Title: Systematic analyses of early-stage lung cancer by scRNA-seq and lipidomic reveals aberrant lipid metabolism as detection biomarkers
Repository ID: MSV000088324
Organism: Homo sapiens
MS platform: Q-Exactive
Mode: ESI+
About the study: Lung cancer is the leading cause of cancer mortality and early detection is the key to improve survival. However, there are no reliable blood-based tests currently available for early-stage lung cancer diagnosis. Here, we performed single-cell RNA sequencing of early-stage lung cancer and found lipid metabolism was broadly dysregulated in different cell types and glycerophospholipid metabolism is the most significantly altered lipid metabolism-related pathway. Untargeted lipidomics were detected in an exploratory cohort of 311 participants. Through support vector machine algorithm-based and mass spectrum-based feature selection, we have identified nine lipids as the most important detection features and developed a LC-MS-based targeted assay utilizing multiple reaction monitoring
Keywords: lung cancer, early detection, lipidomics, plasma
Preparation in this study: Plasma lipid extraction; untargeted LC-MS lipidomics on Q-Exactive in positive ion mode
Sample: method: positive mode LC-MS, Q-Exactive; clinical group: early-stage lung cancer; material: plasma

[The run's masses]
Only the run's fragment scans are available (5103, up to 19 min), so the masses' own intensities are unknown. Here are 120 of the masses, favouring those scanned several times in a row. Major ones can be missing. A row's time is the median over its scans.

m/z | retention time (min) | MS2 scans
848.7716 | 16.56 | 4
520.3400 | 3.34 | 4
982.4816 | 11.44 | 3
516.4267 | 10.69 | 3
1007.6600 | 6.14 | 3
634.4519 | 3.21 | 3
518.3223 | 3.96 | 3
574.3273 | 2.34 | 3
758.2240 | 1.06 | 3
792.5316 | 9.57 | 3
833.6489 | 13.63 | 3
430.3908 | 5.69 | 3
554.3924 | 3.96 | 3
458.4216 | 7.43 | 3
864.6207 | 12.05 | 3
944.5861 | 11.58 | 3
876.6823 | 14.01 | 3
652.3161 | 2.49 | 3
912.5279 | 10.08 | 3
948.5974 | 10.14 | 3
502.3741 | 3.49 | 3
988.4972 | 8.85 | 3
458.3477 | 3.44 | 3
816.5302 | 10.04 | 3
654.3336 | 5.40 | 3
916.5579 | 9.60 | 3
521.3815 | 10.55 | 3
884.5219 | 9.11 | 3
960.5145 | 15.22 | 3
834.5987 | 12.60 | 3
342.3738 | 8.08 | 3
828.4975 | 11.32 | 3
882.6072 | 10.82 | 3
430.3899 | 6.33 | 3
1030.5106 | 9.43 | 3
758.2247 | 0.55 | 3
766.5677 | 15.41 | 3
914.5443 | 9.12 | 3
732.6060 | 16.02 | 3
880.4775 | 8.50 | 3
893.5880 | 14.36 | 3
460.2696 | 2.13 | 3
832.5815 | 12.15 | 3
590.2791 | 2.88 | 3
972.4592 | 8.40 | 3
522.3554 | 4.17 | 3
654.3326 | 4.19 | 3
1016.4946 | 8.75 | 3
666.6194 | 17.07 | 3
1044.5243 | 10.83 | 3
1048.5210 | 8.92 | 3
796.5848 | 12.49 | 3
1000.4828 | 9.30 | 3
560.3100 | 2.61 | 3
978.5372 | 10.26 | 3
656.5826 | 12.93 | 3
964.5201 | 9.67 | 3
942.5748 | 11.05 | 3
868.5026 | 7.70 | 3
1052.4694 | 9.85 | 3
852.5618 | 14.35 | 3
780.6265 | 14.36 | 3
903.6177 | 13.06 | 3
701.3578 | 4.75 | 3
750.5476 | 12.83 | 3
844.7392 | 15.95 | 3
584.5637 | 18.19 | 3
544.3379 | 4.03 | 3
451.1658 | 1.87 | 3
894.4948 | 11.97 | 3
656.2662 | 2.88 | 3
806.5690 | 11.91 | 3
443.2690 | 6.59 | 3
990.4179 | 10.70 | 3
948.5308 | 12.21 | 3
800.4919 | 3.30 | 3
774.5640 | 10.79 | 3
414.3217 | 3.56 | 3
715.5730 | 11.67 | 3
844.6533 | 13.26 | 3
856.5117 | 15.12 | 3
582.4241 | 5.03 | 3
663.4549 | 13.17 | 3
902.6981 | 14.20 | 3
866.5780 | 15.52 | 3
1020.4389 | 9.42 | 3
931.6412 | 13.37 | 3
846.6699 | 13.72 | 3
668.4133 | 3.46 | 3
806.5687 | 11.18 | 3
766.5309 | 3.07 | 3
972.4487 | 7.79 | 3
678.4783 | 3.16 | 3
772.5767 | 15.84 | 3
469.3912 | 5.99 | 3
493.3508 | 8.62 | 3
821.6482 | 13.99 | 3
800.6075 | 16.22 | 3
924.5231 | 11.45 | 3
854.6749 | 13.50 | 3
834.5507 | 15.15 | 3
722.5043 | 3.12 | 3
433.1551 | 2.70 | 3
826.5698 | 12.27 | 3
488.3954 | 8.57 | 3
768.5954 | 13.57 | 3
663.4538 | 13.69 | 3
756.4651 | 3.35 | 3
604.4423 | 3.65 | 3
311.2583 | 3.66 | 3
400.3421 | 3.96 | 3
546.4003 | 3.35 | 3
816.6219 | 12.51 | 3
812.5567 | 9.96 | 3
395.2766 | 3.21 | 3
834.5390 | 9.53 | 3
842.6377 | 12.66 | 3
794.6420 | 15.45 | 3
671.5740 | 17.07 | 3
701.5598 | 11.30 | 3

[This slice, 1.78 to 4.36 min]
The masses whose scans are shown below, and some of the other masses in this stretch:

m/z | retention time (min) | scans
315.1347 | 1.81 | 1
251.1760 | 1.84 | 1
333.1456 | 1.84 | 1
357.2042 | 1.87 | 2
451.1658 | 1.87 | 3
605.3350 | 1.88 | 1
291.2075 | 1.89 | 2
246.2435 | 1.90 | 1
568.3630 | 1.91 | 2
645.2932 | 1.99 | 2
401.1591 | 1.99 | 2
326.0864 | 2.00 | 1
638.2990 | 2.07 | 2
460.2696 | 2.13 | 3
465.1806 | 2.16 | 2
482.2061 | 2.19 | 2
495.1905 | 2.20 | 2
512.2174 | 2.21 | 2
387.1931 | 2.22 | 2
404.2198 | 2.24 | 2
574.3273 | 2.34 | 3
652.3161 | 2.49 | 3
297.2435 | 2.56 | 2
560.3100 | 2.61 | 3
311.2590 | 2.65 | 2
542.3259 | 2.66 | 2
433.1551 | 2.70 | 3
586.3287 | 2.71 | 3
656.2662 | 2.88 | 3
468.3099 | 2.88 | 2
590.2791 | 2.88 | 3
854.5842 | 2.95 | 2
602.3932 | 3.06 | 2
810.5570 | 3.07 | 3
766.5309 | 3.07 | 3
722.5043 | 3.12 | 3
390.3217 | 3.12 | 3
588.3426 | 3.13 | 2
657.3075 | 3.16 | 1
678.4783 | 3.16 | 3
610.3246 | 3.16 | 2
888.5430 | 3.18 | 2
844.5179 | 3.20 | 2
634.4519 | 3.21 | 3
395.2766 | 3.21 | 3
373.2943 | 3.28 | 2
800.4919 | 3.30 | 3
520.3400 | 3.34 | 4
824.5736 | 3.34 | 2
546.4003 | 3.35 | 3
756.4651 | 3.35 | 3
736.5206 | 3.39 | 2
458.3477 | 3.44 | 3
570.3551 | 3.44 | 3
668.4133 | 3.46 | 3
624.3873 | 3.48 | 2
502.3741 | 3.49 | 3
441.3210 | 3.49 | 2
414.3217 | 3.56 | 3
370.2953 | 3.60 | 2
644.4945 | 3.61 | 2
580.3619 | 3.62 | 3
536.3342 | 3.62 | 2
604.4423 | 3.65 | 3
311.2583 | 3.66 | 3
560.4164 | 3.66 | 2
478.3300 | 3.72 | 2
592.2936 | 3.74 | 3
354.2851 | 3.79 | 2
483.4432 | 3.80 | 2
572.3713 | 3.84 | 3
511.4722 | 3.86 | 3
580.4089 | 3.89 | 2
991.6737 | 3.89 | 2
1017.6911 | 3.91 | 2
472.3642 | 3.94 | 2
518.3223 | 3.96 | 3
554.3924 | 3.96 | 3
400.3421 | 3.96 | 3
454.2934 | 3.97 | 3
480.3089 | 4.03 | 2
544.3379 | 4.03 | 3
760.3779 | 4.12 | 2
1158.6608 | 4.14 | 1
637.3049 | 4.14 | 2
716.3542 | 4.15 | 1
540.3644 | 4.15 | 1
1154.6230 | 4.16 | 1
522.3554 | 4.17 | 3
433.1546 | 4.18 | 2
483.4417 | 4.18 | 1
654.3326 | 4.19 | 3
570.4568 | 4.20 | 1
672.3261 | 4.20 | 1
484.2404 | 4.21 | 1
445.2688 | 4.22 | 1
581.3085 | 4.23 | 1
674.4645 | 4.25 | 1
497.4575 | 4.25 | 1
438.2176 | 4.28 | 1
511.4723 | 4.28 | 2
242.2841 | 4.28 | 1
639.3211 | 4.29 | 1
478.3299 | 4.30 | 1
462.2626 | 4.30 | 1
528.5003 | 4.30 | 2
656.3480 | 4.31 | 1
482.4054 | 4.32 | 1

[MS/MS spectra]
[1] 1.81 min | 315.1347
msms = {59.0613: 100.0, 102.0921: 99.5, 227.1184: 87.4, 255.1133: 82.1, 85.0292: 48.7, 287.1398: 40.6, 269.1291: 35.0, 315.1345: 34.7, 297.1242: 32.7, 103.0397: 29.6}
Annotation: Best ion formula, uncertain: C17H19N2O4+. (p = 0.89).
Peaks:
m/z 59.0613 C2H7N2+
m/z 85.0292 C4H5O2+
m/z 102.0921 C5H12NO+
m/z 103.0397 C4H7O3+
m/z 227.1184 C14H15N2O+ loss of C3H4O3
m/z 255.1133 C15H15N2O2+ loss of C2H4O2
m/z 269.1291 C16H17N2O2+ loss of CH2O2
m/z 287.1398 C16H19N2O3+ loss of CO
m/z 297.1242 C17H17N2O3+ loss of H2O
m/z 315.1345 C17H19N2O4+ (precursor)

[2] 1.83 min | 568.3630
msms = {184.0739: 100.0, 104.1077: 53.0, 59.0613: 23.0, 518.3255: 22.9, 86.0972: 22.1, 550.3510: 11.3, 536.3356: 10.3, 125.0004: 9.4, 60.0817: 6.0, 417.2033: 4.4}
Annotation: Ion C27H55NO9P+, likely [M+H]+ of C27H54NO9P; structure open. (p = 0.99).
Candidates for C27H54NO9P [M+H]+, with the chance of each:
COC(=O)CCCCCCCCCCCCCCCCC(=O)OCC(O)COP(=O)([O-])OCC[N+](C)(C)C (in silico): 0.14
none of these: 0.86
Peaks:
m/z 60.0817 C3H10N+
m/z 86.0972 C5H12N+
m/z 104.1077 C5H14NO+
m/z 125.0004 C2H6O4P+
m/z 518.3255 C26H49NO7P+
m/z 536.3356 C26H51NO8P+ loss of CH4O
m/z 550.3510 C27H53NO8P+ loss of H2O

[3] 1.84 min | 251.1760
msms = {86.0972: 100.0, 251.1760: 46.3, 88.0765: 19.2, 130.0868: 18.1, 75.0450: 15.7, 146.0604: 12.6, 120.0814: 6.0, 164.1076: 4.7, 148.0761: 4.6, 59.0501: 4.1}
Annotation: Level 2: Lidocaine-N-Oxide | C14H22N2O2 | [M+H]+ | CC[N+]([O-])(CC)CC(=O)Nc1c(C)cccc1C.
Peaks:
m/z 86.0972 C5H12N+
m/z 88.0765 C4H10NO+ from *[N+]([O-])(CC)CC
m/z 120.0814 C8H10N+ from *Nc1c(C)cccc1C
m/z 130.0868 C6H12NO2+ from *C(=O)C[N+]([O-])(CC)CC
m/z 148.0761 C9H10NO+ from *C(=O)Nc1c(C)cccc1C
m/z 164.1076 C10H14NO+ from *CC(=O)Nc1c(C)cccc1C
m/z 251.1760 C14H23N2O2+ (precursor)

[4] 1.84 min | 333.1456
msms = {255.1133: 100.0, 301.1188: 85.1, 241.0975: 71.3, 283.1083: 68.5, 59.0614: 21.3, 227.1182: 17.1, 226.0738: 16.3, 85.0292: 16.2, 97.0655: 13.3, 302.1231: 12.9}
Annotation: Ion C17H21N2O5+, likely [M+H]+ of C17H20N2O5; structure open. (p = 0.92).
Peaks:
m/z 59.0614 C2H7N2+
m/z 85.0292 C4H5O2+
m/z 97.0655 C6H9O+
m/z 226.0738 C10H12NO5+
m/z 227.1182 C14H15N2O+
m/z 241.0975 C14H13N2O2+ loss of C3H8O3
m/z 255.1133 C15H15N2O2+ loss of C2H6O3
m/z 283.1083 C16H15N2O3+
m/z 301.1188 C16H17N2O4+ loss of CH4O

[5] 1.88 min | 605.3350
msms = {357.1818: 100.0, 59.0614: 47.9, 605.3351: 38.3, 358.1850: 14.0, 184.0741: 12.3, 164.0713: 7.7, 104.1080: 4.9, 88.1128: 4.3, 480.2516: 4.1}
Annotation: Ion C34H45N4O6+, likely [M+H]+ of C34H44N4O6; structure open. (p = 0.73).
Peaks:
m/z 59.0614 C2H7N2+
m/z 88.1128 C5H14N+
m/z 104.1080 C5H14NO+
m/z 164.0713 C9H10NO2+
m/z 480.2516 C27H34N3O5+
m/z 605.3351 C34H45N4O6+ (precursor)

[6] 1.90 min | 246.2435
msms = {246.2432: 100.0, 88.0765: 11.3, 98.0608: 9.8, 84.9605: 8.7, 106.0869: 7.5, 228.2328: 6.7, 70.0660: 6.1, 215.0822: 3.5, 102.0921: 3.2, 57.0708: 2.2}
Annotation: Composition C14H32NO2+; not identified further. (p = 0.92).
Peaks:
m/z 57.0708 C4H9+
m/z 228.2328 C14H30NO+ loss of H2O
m/z 246.2432 C14H32NO2+ (precursor)

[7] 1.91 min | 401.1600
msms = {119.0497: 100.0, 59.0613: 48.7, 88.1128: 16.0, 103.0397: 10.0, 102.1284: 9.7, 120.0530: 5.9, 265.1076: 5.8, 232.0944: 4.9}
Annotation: Ion C22H25O7+, likely [M+H]+ of C22H24O7; structure open. (p = 0.91). Likely class: Benzene and substituted derivatives.
Candidates for C22H24O7 [M+H]+, with the chance of each:
Cc1ccc(C(=O)OCC2OC(O)C(C)(O)C2OC(=O)c2ccc(C)cc2)cc1: 0.28
none of these: 0.72
Peaks:
m/z 103.0397 C4H7O3+
m/z 119.0497 C8H7O+
m/z 265.1076 C14H17O5+

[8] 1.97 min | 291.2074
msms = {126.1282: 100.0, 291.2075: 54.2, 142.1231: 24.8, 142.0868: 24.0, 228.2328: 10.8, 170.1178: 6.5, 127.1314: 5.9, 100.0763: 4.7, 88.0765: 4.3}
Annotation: Ion C17H27N2O2+, likely [M+H]+ of C17H26N2O2; structure open. (p = 0.94).
Peaks:
m/z 88.0765 C4H10NO+
m/z 100.0763 C5H10NO+
m/z 126.1282 C8H16N+
m/z 142.0868 C7H12NO2+
m/z 142.1231 C8H16NO+
m/z 170.1178 C9H16NO2+
m/z 291.2075 C17H27N2O2+ (precursor)

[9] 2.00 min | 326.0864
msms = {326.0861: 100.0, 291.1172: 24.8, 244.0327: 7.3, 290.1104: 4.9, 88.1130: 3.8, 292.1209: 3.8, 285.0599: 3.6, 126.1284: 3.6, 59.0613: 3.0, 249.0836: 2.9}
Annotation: Tentative: Midazolam (C18H13ClFN3, [M+H]+), Cc1ncc2n1-c1ccc(Cl)cc1C(c1ccccc1F)=NC2, or a close isomer.
Peaks:
m/z 244.0327 C14H8ClFN+ loss of C4H6N2
m/z 249.0836 C16H10FN2+ loss of C2H4ClN
m/z 285.0599 C16H11ClFN2+ loss of C2H3N
m/z 290.1104 C18H13FN3+ loss of HCl
m/z 291.1172 C18H14FN3+•
m/z 326.0861 C18H14ClFN3+ (precursor)

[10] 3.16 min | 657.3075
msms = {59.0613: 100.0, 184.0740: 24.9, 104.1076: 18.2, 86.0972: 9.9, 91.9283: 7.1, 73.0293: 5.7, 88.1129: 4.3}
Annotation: Low-mass fragments fit 104.1076 C5H14NO+, 86.0972 C5H12N+, 73.0293 C3H5O2+, 59.0613 C2H7N2+. Often a marker: 104.1076 (choline); isomers are possible. No confident formula. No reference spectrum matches.

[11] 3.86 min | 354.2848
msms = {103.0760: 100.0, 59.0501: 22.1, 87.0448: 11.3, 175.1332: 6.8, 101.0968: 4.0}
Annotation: Ion C17H40NO6+, likely [M+NH4]+ of C17H36O6; structure open. (p = 0.95).
Candidates for C17H36O6 [M+NH4]+, with the chance of each:
CCCCOCCOCCOCOCCOCCOCCCC: 0.42
none of these: 0.58
Peaks:
m/z 59.0501 C3H7O+
m/z 87.0448 C4H7O2+
m/z 101.0968 C6H13O+
m/z 103.0760 C5H11O2+
m/z 175.1332 C9H19O3+

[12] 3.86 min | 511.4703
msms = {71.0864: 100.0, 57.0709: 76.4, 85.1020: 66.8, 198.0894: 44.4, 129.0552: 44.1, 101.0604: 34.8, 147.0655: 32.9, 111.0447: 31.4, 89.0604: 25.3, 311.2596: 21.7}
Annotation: Composition C32H63O4+; not identified further. (p = 0.97).
Peaks:
m/z 57.0709 C4H9+
m/z 71.0864 C5H11+
m/z 85.1020 C6H13+
m/z 101.0604 C5H9O2+
m/z 111.0447 C6H7O2+
m/z 129.0552 C6H9O3+
m/z 147.0655 C6H11O4+
m/z 311.2596 C19H35O3+

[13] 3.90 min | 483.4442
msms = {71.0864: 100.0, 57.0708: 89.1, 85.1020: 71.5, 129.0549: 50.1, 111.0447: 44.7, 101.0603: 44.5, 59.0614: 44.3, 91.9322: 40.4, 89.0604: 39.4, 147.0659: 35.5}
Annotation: Ion C30H59O4+, likely [M+H]+ of C30H58O4; structure open. (p = 0.95).
Candidates for C30H58O4 [M+H]+, with the chance of each:
bis(10-methylundecyl) hexanedioate, CC(C)CCCCCCCCCOC(=O)CCCCC(=O)OCCCCCCCCCC(C)C: 0.24
didodecyl hexanedioate, CCCCCCCCCCCCOC(=O)CCCCC(=O)OCCCCCCCCCCCC: 0.09
bis(2-ethyldecyl) hexanedioate, CCCCCCCCC(CC)COC(=O)CCCCC(=O)OCC(CC)CCCCCCCC: 0.05
bis(2-butyloctyl) hexanedioate, CCCCCCC(CCCC)COC(=O)CCCCC(=O)OCC(CCCC)CCCCCC: 0.04
none of these: 0.58
Peaks:
m/z 57.0708 C4H9+
m/z 71.0864 C5H11+
m/z 85.1020 C6H13+
m/z 101.0603 C5H9O2+
m/z 111.0447 C6H7O2+
m/z 129.0549 C6H9O3+
m/z 147.0659 C6H11O4+

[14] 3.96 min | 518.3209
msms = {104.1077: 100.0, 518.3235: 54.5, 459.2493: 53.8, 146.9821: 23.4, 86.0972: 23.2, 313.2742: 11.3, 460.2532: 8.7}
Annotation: LPC 16:0, C24H50NO7P, [M+Na]+ (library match). The spectrum gives chain length, not branching or attachment site.
Peaks:
m/z 86.0972 C5H12N+
m/z 104.1077 C5H14NO+
m/z 146.9821 C2H5NaO4P+
m/z 313.2742 C19H37O3+
m/z 459.2493 C21H41NaO7P+ loss of C3H9N
m/z 518.3235 C24H50NNaO7P+ (precursor)

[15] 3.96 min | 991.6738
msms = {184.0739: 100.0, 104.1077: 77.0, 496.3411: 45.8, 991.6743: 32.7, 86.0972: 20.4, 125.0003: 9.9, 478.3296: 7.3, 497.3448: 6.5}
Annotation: Comes out with scan 14, and the two masses fit one molecule, C24H50NO7P, as [M+Na]+ there and [2M+H]+ here. So this ion is probably C48H101N2O14P2+.
Peaks:
m/z 86.0972 C5H12N+
m/z 104.1077 C5H14NO+
m/z 125.0003 C2H6O4P+
m/z 496.3411 C24H51NO7P+
m/z 991.6743 C48H101N2O14P2+ (precursor)

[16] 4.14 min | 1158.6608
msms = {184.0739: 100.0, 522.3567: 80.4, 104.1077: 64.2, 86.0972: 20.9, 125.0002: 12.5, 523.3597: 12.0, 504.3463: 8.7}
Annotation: Low-mass fragments fit 104.1077 C5H14NO+, 86.0972 C5H12N+. Often a marker: 104.1077 (choline); isomers are possible. No confident formula. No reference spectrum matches.

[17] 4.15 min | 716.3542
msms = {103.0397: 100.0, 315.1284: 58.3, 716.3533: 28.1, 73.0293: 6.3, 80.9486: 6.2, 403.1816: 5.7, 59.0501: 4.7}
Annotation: Low-mass fragments fit 103.0397 C4H7O3+, 73.0293 C3H5O2+. No confident formula. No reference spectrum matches.

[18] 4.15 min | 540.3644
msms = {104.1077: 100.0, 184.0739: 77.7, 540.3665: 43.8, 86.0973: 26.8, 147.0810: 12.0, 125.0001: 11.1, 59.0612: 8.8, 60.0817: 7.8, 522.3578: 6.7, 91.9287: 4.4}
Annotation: Ion C26H55NO8P+, likely [M+H]+ of C26H54NO8P; structure open. (p = 0.93).
Peaks:
m/z 60.0817 C3H10N+
m/z 86.0973 C5H12N+
m/z 104.1077 C5H14NO+
m/z 125.0001 C2H6O4P+
m/z 147.0810 C10H11O+
m/z 522.3578 C26H53NO7P+ loss of H2O
m/z 540.3665 C26H55NO8P+ (precursor)

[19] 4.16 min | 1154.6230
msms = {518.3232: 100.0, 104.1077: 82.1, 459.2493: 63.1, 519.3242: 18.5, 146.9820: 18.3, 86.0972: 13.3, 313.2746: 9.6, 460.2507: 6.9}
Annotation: Low-mass fragments fit 104.1077 C5H14NO+, 86.0972 C5H12N+. Often a marker: 104.1077 (choline); isomers are possible. No confident formula. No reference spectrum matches.

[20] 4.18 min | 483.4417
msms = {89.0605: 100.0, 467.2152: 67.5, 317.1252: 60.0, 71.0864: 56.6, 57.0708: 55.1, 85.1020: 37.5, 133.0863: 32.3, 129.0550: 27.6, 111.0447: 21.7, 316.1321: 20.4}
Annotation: Best ion formula, uncertain: C30H59O4+. (p = 0.57). Likely class: Fatty Acyls.
Candidates for C30H58O4 [M+H]+, with the chance of each:
didodecyl hexanedioate, CCCCCCCCCCCCOC(=O)CCCCC(=O)OCCCCCCCCCCCC: 0.05
bis(10-methylundecyl) hexanedioate, CC(C)CCCCCCCCCOC(=O)CCCCC(=O)OCCCCCCCCCC(C)C: 0.05
none of these: 0.90
Peaks:
m/z 57.0708 C4H9+
m/z 71.0864 C5H11+
m/z 85.1020 C6H13+
m/z 111.0447 C6H7O2+
m/z 129.0550 C6H9O3+

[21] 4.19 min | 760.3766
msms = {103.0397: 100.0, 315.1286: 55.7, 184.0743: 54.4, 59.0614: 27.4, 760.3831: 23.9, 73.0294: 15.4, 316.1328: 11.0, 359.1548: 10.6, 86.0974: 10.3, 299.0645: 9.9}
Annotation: Low-mass fragments fit 103.0397 C4H7O3+, 86.0974 C5H12N+, 73.0294 C3H5O2+, 59.0614 C2H7N2+. No confident formula. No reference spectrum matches.

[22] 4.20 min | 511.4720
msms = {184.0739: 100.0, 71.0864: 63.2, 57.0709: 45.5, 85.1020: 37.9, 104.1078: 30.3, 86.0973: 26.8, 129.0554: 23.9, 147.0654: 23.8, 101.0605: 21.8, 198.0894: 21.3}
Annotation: Low-mass fragments fit 104.1078 C5H14NO+, 86.0973 C5H12N+, 85.1020 C6H13+, 71.0864 C5H11+, 57.0709 C4H9+. Often a marker: 104.1078 (choline); isomers are possible. No confident formula. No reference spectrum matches.

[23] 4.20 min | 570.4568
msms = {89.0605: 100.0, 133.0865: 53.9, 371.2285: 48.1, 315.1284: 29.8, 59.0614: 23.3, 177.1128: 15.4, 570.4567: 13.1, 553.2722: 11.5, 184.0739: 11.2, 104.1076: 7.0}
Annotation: Ion C29H64NO9+, likely [M+NH4]+ of C29H60O9; structure open. This scan alone may not settle the call. (p = 0.90).
Candidates for C29H60O9 [M+NH4]+, with the chance of each:
CCCCCCCCCCCC(C)OCCOCCOCCOCCOCCOCCOCCOCCO: 0.23
CCCCCCCCCCCCCOCCOCCOCCOCCOCCOCCOCCOCCO: 0.13
CCCCCCCCCCC(CC)OCCOCCOCCOCCOCCOCCOCCOCCO (in silico): 0.03
CCCCCCC(CCCCCC)OCCOCCOCCOCCOCCOCCOCCOCCO (in silico): 0.03
none of these: 0.58
Peaks:
m/z 89.0605 C4H9O2+
m/z 133.0865 C6H13O3+
m/z 177.1128 C8H17O4+
m/z 371.2285 C16H35O9+
m/z 570.4567 C29H64NO9+ (precursor)

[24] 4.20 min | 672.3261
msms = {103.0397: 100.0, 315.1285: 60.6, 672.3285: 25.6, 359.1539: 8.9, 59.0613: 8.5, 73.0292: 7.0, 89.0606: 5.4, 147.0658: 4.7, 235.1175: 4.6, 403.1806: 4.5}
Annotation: Low-mass fragments fit 103.0397 C4H7O3+, 89.0606 C4H9O2+, 73.0292 C3H5O2+, 59.0613 C2H7N2+. Ranked ion formulas (unconfirmed): C32H50NO14+ 0.17. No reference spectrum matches.

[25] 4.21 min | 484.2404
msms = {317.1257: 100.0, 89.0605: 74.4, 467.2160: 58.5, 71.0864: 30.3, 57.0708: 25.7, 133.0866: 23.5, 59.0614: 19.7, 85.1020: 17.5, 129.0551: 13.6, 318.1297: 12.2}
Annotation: Precursor loses NH3 to 467.2160. Low-mass fragments fit 89.0605 C4H9O2+, 85.1020 C6H13+, 71.0864 C5H11+, 59.0614 C2H7N2+, 57.0708 C4H9+. Often a marker: 89.0605 (polyethylene glycol unit); isomers are possible. Ranked ion formulas (unconfirmed): C21H34N5O8+ 0.24. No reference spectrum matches.

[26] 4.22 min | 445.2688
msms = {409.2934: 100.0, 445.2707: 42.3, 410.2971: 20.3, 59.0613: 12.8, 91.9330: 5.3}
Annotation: Precursor loses HCl to 409.2934. Low-mass fragments fit 59.0613 C2H7N2+. No confident formula. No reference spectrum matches.

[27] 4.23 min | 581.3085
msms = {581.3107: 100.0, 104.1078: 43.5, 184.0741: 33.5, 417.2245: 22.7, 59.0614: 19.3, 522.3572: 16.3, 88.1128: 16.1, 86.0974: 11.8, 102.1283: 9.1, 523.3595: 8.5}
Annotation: Low-mass fragments fit 104.1078 C5H14NO+, 102.1283 C6H16N+, 88.1128 C5H14N+, 86.0974 C5H12N+, 59.0614 C2H7N2+. Often a marker: 104.1078 (choline); isomers are possible. No confident formula. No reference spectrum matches.

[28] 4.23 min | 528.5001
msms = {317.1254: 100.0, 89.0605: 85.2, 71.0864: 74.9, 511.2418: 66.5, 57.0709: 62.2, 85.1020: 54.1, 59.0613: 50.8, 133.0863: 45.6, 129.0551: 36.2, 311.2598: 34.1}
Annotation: Best ion formula, uncertain: C32H66NO4+. (p = 0.76).
Peaks:
m/z 57.0709 C4H9+
m/z 71.0864 C5H11+
m/z 85.1020 C6H13+
m/z 129.0551 C6H9O3+

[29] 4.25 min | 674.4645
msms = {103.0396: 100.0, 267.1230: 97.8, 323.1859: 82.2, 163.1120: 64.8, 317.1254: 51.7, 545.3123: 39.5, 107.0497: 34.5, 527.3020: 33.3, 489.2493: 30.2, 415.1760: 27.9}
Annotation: Likely CC(C)(C)c1cc(CCC(=O)OCC(CO)(CO)COC(=O)CCc2cc(C(C)(C)C)c(O)c(C(C)(C)C)c2)cc(C(C)(C)C)c1O (C39H60O8, [M+NH4]+). (p = 0.73).
Candidates for C39H60O8 [M+NH4]+, with the chance of each:
CC(C)(C)c1cc(CCC(=O)OCC(CO)(CO)COC(=O)CCc2cc(C(C)(C)C)c(O)c(C(C)(C)C)c2)cc(C(C)(C)C)c1O: 0.73
none of these: 0.27
Peaks:
m/z 103.0396 C4H7O3+
m/z 107.0497 C7H7O+ hydroxybenzyl
m/z 163.1120 C11H15O+
m/z 267.1230 C14H19O5+
m/z 317.1254 C14H21O8+
m/z 323.1859 C18H27O5+
m/z 489.2493 C27H37O8+
m/z 545.3123 C31H45O8+

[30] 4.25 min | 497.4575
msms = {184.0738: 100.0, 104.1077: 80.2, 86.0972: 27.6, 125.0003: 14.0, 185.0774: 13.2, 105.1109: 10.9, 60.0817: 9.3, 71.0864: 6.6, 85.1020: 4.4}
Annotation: Low-mass fragments fit 104.1077 C5H14NO+, 86.0972 C5H12N+, 71.0864 C5H11+, 60.0817 C3H10N+. Often a marker: 104.1077 (choline); isomers are possible. No confident formula. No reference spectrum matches.

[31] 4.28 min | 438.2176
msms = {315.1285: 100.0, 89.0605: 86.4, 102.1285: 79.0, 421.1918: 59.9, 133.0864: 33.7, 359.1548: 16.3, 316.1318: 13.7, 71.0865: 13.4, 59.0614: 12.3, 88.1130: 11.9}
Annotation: Composition C21H38Cl2NO4+; not identified further. (p = 0.91). Likely class: Benzene and substituted derivatives.
Peaks:
m/z 71.0865 C5H11+
m/z 359.1548 C19H29Cl2O2+
m/z 421.1918 C21H35Cl2O4+ loss of NH3

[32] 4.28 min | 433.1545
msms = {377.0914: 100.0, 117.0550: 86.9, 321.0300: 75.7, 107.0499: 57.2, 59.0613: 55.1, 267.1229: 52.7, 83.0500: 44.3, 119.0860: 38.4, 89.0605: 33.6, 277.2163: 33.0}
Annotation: Low-mass fragments fit 119.0860 C9H11+, 117.0550 C5H9O3+, 89.0605 C4H9O2+, 59.0613 C2H7N2+. Often a marker: 89.0605 (polyethylene glycol unit); isomers are possible. Ranked ion formulas (unconfirmed): C20H25N4O5S+ 0.20. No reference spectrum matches.

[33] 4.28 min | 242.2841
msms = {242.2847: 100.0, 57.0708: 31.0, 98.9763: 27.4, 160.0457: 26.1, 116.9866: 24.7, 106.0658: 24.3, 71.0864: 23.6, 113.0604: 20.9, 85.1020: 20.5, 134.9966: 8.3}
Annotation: Composition C16H36N+; not identified further.

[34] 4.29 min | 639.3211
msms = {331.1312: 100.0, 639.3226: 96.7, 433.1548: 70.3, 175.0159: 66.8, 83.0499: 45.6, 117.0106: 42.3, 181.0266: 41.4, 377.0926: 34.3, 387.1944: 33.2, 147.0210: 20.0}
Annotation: No confident formula. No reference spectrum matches.

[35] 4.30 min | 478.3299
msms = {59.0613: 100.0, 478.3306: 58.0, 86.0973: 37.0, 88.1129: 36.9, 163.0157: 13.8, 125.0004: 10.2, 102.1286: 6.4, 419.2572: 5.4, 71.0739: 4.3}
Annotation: Composition C24H49NO6P+; not identified further.

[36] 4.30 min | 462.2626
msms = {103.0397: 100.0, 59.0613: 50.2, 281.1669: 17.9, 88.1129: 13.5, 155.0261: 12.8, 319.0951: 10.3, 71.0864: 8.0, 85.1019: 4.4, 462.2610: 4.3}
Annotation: Best ion formula, uncertain: C23H41ClNO6+. (p = 0.61).
Candidates for C23H37ClO6 [M+NH4]+, with the chance of each:
CCCCCCCCCc1ccc(OCCOCCOCCOCC(=O)O)c(Cl)c1 (in silico): 0.12
none of these: 0.88
Peaks:
m/z 71.0864 C5H11+
m/z 85.1019 C6H13+
m/z 103.0397 C4H7O3+
m/z 155.0261 C8H8ClO+
m/z 281.1669 C17H26ClO+
m/z 319.0951 C14H20ClO6+
m/z 462.2610 C23H41ClNO6+ (precursor)

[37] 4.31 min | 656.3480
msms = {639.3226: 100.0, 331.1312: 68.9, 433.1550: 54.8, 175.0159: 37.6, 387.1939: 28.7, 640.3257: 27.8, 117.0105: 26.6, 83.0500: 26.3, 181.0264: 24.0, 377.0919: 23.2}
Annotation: Precursor loses NH3 to 639.3226. Ranked ion formulas (unconfirmed): C42H46N3O4+ 0.42. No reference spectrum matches.

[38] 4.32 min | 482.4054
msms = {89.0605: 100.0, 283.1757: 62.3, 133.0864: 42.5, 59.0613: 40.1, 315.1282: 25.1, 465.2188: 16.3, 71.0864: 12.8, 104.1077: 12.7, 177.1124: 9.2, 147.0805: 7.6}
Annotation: Ion C25H56NO7+, likely [M+NH4]+ of C25H52O7; structure open. (p = 0.72).
Candidates for C25H52O7 [M+NH4]+, with the chance of each:
CCCCCCCCCCCCCOCCOCCOCCOCCOCCOCCO: 0.12
CCCCCCCCCCCC(C)OCCOCCOCCOCCOCCOCCO (in silico): 0.06
CCCCCCCC(CCCCC)OCCOCCOCCOCCOCCOCCO: 0.04
none of these: 0.78
Peaks:
m/z 71.0864 C5H11+
m/z 147.0805 C10H11O+
m/z 283.1757 C12H27O7+

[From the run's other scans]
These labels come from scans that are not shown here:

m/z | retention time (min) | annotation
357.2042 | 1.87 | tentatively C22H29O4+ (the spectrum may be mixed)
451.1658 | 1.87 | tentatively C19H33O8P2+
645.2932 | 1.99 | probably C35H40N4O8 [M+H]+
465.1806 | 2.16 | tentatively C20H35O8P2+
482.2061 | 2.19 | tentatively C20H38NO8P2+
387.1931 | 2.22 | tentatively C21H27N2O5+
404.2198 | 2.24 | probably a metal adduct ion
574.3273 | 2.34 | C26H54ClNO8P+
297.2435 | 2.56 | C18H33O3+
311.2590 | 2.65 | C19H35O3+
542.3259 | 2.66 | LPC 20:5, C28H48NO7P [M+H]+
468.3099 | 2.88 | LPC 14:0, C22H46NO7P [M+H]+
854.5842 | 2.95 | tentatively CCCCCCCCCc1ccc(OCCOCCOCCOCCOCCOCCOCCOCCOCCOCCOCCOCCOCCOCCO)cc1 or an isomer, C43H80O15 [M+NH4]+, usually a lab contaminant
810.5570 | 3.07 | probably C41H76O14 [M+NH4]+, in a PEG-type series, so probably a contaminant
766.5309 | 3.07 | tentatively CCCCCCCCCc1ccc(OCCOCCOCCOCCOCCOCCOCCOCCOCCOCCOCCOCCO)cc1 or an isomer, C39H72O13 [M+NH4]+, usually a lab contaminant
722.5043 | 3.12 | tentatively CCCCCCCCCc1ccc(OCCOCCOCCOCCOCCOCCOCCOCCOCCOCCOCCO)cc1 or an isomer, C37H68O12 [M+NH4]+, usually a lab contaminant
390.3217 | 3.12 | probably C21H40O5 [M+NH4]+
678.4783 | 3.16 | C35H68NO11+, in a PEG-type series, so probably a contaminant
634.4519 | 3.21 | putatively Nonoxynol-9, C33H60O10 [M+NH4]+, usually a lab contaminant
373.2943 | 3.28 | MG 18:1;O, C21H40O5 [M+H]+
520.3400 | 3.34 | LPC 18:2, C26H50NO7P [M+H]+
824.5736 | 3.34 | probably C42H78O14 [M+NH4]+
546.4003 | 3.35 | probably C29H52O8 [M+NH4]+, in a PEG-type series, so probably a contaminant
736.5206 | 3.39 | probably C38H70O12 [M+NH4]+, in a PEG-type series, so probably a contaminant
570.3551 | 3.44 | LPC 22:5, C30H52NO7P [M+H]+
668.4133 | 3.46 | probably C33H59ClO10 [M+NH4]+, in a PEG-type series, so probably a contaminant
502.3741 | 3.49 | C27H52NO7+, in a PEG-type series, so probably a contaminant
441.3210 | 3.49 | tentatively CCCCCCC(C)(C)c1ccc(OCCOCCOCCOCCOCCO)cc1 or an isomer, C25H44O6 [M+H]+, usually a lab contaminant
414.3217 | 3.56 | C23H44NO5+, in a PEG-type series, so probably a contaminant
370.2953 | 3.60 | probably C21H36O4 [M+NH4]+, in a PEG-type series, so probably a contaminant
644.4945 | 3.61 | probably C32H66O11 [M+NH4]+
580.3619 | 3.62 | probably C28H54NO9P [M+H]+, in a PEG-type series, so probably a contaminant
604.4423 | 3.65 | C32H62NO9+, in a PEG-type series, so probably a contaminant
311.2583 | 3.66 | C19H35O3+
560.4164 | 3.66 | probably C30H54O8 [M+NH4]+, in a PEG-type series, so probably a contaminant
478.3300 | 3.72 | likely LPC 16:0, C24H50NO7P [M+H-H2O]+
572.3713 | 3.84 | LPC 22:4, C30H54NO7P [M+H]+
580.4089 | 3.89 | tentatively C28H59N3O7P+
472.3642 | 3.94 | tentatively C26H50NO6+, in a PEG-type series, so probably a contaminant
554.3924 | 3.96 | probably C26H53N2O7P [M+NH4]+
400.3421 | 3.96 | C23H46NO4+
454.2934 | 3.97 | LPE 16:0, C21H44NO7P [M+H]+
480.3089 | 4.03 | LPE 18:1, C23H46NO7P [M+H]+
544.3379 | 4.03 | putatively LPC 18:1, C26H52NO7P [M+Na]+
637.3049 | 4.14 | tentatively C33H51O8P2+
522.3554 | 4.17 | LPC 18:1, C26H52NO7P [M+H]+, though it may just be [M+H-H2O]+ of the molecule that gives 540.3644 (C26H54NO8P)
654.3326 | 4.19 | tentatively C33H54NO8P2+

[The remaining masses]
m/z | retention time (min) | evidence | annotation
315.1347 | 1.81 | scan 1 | tentatively C17H19N2O4+
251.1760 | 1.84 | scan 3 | putatively Lidocaine-N-Oxide, C14H22N2O2 [M+H]+
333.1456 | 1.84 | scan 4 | probably C17H20N2O5 [M+H]+
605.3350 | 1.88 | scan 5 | probably C34H44N4O6 [M+H]+
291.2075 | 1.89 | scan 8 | probably C17H26N2O2 [M+H]+
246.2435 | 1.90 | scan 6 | C14H32NO2+
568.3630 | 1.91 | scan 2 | probably C27H54NO9P [M+H]+
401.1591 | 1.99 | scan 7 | probably C22H24O7 [M+H]+
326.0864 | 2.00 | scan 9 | tentatively Midazolam or an isomer, C18H13ClFN3 [M+H]+
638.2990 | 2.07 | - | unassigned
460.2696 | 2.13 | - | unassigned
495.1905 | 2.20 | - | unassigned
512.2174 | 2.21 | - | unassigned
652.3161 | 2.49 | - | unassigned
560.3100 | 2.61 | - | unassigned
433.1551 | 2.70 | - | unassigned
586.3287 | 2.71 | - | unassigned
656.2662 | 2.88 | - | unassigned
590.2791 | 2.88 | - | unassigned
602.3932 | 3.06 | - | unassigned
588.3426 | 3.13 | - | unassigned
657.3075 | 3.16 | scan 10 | unassigned
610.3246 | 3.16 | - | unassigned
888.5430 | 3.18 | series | likely a PEG-type polymer or detergent, in a series 44.026 Da apart in neutral mass
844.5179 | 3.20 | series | likely a PEG-type polymer or detergent, in a series 44.026 Da apart in neutral mass
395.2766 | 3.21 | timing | probably [M+Na]+ of the molecule that gives 373.2943 (MG 18:1;O)
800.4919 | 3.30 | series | likely a PEG-type polymer or detergent, in a series 44.026 Da apart in neutral mass
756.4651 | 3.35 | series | likely a PEG-type polymer or detergent, in a series 44.026 Da apart in neutral mass
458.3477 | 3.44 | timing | probably [M+NH4]+ of the molecule that gives 441.3210 (tentatively CCCCCCC(C)(C)c1ccc(OCCOCCOCCOCCOCCO)cc1 or an isomer), usually a lab contaminant
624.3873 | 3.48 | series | likely a PEG-type polymer or detergent, in a series 44.026 Da apart in neutral mass
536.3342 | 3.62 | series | likely a PEG-type polymer or detergent, in a series 44.026 Da apart in neutral mass
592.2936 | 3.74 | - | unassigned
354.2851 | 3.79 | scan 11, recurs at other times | probably C17H36O6 [M+NH4]+ (perhaps background, or a peak's tail)
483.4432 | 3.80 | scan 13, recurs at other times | probably C30H58O4 [M+H]+ (perhaps background, or a peak's tail)
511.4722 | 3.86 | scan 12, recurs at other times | C32H63O4+ (perhaps background, or a peak's tail)
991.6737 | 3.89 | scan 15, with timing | probably [2M+H]+ of the molecule that gives 518.3223 (putatively LPC 16:0)
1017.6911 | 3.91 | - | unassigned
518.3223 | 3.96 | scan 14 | putatively LPC 16:0, C24H50NO7P [M+Na]+
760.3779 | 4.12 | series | likely a PEG-type polymer or detergent, in a series 44.026 Da apart in neutral mass
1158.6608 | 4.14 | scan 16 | unassigned
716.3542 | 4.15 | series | likely a PEG-type polymer or detergent, in a series 44.026 Da apart in neutral mass
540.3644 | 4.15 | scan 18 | probably C26H54NO8P [M+H]+
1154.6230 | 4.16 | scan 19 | unassigned
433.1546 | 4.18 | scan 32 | unassigned
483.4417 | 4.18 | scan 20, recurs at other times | tentatively C30H59O4+ (perhaps background, or a peak's tail)
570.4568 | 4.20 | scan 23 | probably C29H60O9 [M+NH4]+
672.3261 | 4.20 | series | likely a PEG-type polymer or detergent, in a series 44.026 Da apart in neutral mass
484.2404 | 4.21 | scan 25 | unassigned
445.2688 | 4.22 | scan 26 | unassigned
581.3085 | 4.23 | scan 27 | unassigned
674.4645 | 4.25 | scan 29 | likely CC(C)(C)c1cc(CCC(=O)OCC(CO)(CO)COC(=O)CCc2cc(C(C)(C)C)c(O)c(C(C)(C)C)c2)cc(C(C)(C)C)c1O, C39H60O8 [M+NH4]+, usually a lab contaminant
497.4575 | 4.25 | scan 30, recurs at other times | unassigned (perhaps background, or a peak's tail)
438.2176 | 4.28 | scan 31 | C21H38Cl2NO4+
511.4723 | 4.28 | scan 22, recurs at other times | unassigned (perhaps background, or a peak's tail)
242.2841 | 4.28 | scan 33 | probably C16H36N+
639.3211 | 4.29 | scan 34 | unassigned
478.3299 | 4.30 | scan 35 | probably C24H49NO6P+
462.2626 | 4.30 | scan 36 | tentatively C23H41ClNO6+
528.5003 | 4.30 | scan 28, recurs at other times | tentatively C32H66NO4+ (perhaps background, or a peak's tail)
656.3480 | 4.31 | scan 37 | unassigned
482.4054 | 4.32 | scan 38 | probably C25H52O7 [M+NH4]+

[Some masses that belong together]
- At 3.28 min, 2 masses probably come from one molecule, MG 18:1;O (C21H40O5): 373.2943 [M+H]+ and 395.2766 [M+Na]+.
- At 3.49 min, 2 masses probably come from one molecule, tentatively CCCCCCC(C)(C)c1ccc(OCCOCCOCCOCCOCCO)cc1 or an isomer (C25H44O6), usually a lab contaminant: 441.3210 [M+H]+ and 458.3477 [M+NH4]+.
- At 3.96 min, 2 masses probably come from one molecule, putatively LPC 16:0 (C24H50NO7P): 518.3223 [M+Na]+ and 991.6737 [2M+H]+.